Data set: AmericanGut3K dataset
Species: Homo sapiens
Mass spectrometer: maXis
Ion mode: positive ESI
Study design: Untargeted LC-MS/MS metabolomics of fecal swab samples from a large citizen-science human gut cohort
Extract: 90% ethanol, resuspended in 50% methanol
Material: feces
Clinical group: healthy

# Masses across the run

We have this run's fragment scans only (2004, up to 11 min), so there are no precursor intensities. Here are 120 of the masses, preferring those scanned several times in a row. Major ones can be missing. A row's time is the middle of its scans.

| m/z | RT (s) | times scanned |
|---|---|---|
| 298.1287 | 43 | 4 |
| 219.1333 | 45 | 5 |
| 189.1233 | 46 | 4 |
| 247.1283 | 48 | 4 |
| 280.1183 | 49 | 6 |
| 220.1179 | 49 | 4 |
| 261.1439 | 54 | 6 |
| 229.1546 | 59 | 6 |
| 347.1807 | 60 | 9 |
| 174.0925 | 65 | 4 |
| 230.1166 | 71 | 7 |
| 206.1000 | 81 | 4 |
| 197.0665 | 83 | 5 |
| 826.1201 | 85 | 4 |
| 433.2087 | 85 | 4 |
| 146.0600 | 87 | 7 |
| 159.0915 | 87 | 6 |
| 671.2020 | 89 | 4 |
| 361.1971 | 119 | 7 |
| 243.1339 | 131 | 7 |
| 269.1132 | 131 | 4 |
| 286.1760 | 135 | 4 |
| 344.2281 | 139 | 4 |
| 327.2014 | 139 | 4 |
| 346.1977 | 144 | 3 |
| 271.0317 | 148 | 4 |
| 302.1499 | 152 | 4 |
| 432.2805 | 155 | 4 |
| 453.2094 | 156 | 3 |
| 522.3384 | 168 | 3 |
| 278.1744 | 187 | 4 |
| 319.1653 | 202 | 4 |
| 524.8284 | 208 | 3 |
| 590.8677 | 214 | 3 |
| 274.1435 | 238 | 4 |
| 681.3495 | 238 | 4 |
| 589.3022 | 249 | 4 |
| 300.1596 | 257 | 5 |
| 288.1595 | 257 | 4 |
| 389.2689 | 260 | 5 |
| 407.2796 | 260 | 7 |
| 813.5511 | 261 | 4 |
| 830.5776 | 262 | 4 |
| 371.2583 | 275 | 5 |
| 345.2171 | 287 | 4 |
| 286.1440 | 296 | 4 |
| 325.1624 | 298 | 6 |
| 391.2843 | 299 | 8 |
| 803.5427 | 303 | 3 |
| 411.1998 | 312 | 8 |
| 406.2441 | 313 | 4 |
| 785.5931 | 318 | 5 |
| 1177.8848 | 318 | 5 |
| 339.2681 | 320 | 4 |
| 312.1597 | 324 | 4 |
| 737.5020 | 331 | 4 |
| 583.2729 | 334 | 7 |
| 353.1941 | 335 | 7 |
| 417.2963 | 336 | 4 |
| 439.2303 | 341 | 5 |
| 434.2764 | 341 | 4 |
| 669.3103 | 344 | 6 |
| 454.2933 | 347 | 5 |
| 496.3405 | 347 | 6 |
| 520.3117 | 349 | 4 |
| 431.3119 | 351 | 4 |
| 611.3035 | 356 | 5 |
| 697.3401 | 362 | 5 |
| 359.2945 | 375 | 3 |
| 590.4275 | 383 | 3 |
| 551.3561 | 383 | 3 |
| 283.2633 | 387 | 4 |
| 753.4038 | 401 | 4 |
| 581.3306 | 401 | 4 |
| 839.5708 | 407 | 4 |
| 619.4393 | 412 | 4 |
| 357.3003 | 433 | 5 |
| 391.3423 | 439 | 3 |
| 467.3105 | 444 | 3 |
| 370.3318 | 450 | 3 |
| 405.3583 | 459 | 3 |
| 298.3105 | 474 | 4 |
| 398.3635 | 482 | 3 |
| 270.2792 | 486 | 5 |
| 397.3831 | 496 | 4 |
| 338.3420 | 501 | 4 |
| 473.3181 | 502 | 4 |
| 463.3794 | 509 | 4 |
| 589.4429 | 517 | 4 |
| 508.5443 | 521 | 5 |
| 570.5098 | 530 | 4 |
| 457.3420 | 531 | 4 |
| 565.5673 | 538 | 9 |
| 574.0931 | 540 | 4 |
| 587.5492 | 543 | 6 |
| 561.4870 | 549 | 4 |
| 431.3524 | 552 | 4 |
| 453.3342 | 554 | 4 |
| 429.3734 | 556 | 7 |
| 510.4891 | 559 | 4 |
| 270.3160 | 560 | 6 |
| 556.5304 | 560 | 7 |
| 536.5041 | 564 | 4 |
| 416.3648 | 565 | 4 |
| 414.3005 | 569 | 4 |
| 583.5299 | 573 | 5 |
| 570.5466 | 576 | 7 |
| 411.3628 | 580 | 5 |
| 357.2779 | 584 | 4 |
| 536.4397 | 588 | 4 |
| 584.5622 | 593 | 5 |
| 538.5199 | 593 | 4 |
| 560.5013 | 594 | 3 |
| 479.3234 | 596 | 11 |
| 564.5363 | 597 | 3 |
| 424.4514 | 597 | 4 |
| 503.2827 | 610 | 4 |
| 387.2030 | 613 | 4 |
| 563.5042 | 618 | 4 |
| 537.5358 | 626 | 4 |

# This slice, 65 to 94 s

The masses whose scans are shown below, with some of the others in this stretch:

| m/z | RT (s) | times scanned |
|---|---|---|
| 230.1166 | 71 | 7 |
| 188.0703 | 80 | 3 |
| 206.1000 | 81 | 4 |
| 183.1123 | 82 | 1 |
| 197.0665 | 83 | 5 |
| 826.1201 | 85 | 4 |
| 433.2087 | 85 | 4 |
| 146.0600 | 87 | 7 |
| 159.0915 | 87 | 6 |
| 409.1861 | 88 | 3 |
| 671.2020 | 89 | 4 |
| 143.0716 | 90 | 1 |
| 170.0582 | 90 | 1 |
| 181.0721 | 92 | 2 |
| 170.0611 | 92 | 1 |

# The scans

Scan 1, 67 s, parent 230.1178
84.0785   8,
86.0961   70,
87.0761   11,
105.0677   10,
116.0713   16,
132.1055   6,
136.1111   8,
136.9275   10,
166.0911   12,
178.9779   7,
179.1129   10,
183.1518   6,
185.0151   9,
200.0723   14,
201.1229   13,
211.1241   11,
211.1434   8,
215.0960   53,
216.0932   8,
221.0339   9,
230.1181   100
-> Ion formula probably C14H16NO2+. A better scan would help confirm this.

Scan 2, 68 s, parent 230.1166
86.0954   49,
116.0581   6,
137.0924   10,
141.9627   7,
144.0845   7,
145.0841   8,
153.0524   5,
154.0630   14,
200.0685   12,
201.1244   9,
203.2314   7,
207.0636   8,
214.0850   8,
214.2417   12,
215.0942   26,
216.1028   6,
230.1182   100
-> Ion formula probably C14H16NO2+. A better scan would help confirm this.

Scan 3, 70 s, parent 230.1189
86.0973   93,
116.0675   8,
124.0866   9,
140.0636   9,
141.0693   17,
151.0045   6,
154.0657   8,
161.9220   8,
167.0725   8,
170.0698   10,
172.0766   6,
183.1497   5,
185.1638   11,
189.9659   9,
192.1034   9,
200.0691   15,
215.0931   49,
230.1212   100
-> Fragments with one fitting formula: 141.0693 C11H9+. Formula: undetermined. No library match.

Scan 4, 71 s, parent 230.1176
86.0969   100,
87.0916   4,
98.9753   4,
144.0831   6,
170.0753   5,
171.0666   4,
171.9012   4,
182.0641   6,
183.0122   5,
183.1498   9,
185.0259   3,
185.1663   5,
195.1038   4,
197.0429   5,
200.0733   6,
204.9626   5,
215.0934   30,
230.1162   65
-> Ion formula probably C14H16NO2+. A better scan would help confirm this.

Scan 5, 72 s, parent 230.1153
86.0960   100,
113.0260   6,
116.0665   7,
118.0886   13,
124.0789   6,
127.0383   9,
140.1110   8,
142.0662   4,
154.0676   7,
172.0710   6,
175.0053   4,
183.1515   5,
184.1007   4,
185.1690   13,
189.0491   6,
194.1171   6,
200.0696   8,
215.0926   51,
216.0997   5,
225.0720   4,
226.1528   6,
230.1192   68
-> Fragments with one fitting formula: 86.0960 C5H12N+. Formula: undetermined. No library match.

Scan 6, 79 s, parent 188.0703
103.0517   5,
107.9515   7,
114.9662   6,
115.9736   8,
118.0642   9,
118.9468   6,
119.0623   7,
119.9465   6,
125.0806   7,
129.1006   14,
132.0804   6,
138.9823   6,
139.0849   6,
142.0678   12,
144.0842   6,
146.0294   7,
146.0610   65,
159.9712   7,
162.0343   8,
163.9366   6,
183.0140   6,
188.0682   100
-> Fragments with one fitting formula: 132.0804 C9H10N+, 118.0642 C8H8N+. Formula: undetermined. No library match.

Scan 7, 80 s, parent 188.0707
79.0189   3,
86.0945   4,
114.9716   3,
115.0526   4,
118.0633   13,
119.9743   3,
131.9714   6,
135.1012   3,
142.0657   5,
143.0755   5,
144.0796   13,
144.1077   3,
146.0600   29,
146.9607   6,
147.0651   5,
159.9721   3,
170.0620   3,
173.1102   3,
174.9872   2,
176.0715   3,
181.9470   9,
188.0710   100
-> The ion is C11H10NO2+.

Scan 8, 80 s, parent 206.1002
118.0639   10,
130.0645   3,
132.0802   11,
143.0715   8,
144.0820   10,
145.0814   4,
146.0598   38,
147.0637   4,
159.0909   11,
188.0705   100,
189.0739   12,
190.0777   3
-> Fragments with one fitting formula: 132.0802 C9H10N+. Formula: undetermined. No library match.

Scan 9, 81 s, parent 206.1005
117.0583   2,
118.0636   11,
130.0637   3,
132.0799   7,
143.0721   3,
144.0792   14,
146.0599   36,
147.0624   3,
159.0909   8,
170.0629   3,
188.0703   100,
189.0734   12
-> Fragments with one fitting formula: 132.0799 C9H10N+. Formula: undetermined. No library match.

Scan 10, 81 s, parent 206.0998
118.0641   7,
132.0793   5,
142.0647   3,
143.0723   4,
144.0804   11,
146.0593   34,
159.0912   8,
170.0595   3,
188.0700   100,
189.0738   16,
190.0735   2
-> Fragments with one fitting formula: 144.0804 C10H10N+, 118.0641 C8H8N+. Formula: undetermined. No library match.

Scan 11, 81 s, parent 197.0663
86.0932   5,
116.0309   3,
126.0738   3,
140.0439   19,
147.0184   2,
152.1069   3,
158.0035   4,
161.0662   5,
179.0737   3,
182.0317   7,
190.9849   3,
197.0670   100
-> The ion is C7H9N4O3+. A better scan would help confirm this.

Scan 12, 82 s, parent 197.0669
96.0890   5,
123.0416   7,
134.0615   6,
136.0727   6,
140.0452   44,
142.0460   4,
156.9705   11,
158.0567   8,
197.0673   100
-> [M+H]+ of C7H8N4O3; best candidate, uncertain: 1,7-dimethyluric acid, Cn1c(=O)[nH]c2[nH]c(=O)n(C)c2c1=O. Likely class: Imidazopyrimidines. A better scan would help confirm this.
Peak formulas, by exact mass: 123.0416: C5H5N3O+•; 140.0452: C5H6N3O2+; 197.0673: C7H9N4O3+ precursor
Chance of each structure for C7H8N4O3 [M+H]+: 0.55 1,7-dimethyluric acid, Cn1c(=O)[nH]c2[nH]c(=O)n(C)c2c1=O; 0.03 1,9-dimethyluric acid, Cn1c(=O)[nH]c2c([nH]c(=O)n2C)c1=O; 0.03 1,3-dimethyluric acid, Cn1c(=O)c2[nH]c(=O)[nH]c2n(C)c1=O; 0.39 not listed

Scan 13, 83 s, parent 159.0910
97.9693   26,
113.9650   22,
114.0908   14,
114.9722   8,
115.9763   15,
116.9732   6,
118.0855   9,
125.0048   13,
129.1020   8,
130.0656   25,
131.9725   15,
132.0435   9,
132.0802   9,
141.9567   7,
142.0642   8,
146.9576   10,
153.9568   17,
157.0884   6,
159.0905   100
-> Ion formula probably C10H11N2+. A better scan would help confirm this.

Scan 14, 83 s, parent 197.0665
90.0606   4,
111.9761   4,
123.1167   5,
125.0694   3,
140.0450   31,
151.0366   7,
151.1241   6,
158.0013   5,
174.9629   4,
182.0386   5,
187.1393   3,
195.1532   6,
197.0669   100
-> [M+H]+ of C7H8N4O3; a weak lead is 1,7-dimethyluric acid, Cn1c(=O)[nH]c2[nH]c(=O)n(C)c2c1=O or something close to it.

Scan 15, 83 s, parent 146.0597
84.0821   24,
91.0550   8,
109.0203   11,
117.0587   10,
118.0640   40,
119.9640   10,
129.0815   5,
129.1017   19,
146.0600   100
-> The ion is C9H8NO+.

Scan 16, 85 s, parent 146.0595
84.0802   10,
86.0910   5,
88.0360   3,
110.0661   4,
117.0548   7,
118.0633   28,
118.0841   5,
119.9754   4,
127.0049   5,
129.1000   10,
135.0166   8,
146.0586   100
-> The ion is C9H8NO+. A better scan would help confirm this.

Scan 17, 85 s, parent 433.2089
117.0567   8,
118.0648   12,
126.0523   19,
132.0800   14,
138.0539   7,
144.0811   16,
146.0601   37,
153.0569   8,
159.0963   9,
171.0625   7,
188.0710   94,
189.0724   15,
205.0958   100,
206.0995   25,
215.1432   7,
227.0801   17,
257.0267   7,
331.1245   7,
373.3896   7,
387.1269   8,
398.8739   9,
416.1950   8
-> C21H29N4O6+; most likely C21H28N4O6 as [M+H]+. No structure assigned. A better scan would help confirm this.
Peak formulas, by exact mass: 118.0648: C8H8N+; 126.0523: C4H6N4O+•; 132.0800: C9H10N+; 138.0539: C7H8NO2+; 144.0811: C10H10N+; 146.0601: C9H8NO+; 205.0958: C11H13N2O2+; 215.1432: C15H19O+; 227.0801: C13H11N2O2+

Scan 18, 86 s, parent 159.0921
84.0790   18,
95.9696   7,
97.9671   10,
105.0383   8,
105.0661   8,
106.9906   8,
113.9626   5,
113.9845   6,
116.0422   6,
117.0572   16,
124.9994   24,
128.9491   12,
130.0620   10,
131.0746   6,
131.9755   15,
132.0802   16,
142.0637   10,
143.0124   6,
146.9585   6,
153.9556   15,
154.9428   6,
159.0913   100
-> The ion is C10H11N2+. A better scan would help confirm this.

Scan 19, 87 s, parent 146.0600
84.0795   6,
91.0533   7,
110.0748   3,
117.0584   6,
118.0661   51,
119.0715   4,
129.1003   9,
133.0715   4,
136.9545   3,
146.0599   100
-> The ion is C9H8NO+. A better scan would help confirm this.

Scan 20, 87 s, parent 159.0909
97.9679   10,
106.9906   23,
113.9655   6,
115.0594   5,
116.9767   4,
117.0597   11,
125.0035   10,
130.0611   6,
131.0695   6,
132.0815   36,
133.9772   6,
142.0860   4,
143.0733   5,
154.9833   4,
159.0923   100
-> The ion is C10H11N2+. A better scan would help confirm this.

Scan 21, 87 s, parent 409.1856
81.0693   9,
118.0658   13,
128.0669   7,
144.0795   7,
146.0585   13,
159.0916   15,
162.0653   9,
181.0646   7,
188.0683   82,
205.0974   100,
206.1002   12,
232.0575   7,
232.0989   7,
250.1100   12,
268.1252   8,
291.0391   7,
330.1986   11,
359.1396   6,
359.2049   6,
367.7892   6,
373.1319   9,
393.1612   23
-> Ion formula probably C22H25N4O4+. A better scan would help confirm this.
Peak formulas, by exact mass: 81.0693: C6H9+; 144.0795: C10H10N+; 146.0585: C7H6N4+•; 159.0916: C10H11N2+; 162.0653: C8H8N3O+; 181.0646: C13H9O+; 188.0683: C9H8N4O+•; 205.0974: C11H13N2O2+; 250.1100: C16H14N2O+•

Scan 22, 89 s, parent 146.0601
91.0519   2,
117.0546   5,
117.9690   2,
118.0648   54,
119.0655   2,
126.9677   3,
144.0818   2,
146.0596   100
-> The ion is C9H8NO+. A better scan would help confirm this.
Peak formulas, by exact mass: 118.0648: C8H8N+; 146.0596: C9H8NO+ precursor

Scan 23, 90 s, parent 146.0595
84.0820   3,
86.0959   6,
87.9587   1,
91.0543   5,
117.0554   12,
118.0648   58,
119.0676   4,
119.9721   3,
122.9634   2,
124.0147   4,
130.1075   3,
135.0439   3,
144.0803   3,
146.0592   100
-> The ion is C9H8NO+. A better scan would help confirm this.
Peak formulas, by exact mass: 91.0543: C7H7+; 118.0648: C8H8N+; 146.0592: C9H8NO+ precursor

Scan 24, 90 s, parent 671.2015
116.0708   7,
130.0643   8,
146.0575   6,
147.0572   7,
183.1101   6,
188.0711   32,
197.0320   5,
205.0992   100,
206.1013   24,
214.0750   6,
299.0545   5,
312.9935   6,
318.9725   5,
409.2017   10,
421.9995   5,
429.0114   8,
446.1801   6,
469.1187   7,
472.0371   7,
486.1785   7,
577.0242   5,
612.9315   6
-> Fragments with one fitting formula: 130.0643 C9H8N+, 116.0708 C5H10NO2+. Formula: undetermined. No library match.

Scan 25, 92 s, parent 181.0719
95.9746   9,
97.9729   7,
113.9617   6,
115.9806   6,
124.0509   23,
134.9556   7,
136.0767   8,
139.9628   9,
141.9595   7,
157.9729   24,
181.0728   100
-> The ion is C7H9N4O2+. A better scan would help confirm this.

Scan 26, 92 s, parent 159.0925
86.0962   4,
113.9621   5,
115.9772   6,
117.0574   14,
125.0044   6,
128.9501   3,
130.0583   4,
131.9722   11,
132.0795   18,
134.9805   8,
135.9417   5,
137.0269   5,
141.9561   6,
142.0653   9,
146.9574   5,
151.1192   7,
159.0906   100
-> Neutral losses: NH3 to 142.0653. Fragments with one fitting formula: 142.0653 C10H8N+. Formula: undetermined. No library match.

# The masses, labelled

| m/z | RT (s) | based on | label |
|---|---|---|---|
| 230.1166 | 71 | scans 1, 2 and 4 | tentatively C14H16NO2+ |
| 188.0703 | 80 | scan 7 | probably C11H10NO2+ |
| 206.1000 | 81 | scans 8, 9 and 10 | unassigned |
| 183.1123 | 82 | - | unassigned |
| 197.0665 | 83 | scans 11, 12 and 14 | tentatively 1,7-dimethyluric acid, C7H8N4O3 [M+H]+ |
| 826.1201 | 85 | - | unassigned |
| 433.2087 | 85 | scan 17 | probably C21H28N4O6 [M+H]+ |
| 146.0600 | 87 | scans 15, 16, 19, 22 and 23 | probably C9H8NO+ |
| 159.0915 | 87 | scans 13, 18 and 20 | tentatively C10H11N2+ |
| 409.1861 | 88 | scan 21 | tentatively C22H25N4O4+ |
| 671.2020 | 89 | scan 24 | unassigned |
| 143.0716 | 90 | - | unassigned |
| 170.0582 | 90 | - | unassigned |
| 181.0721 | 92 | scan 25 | probably C7H9N4O2+ |
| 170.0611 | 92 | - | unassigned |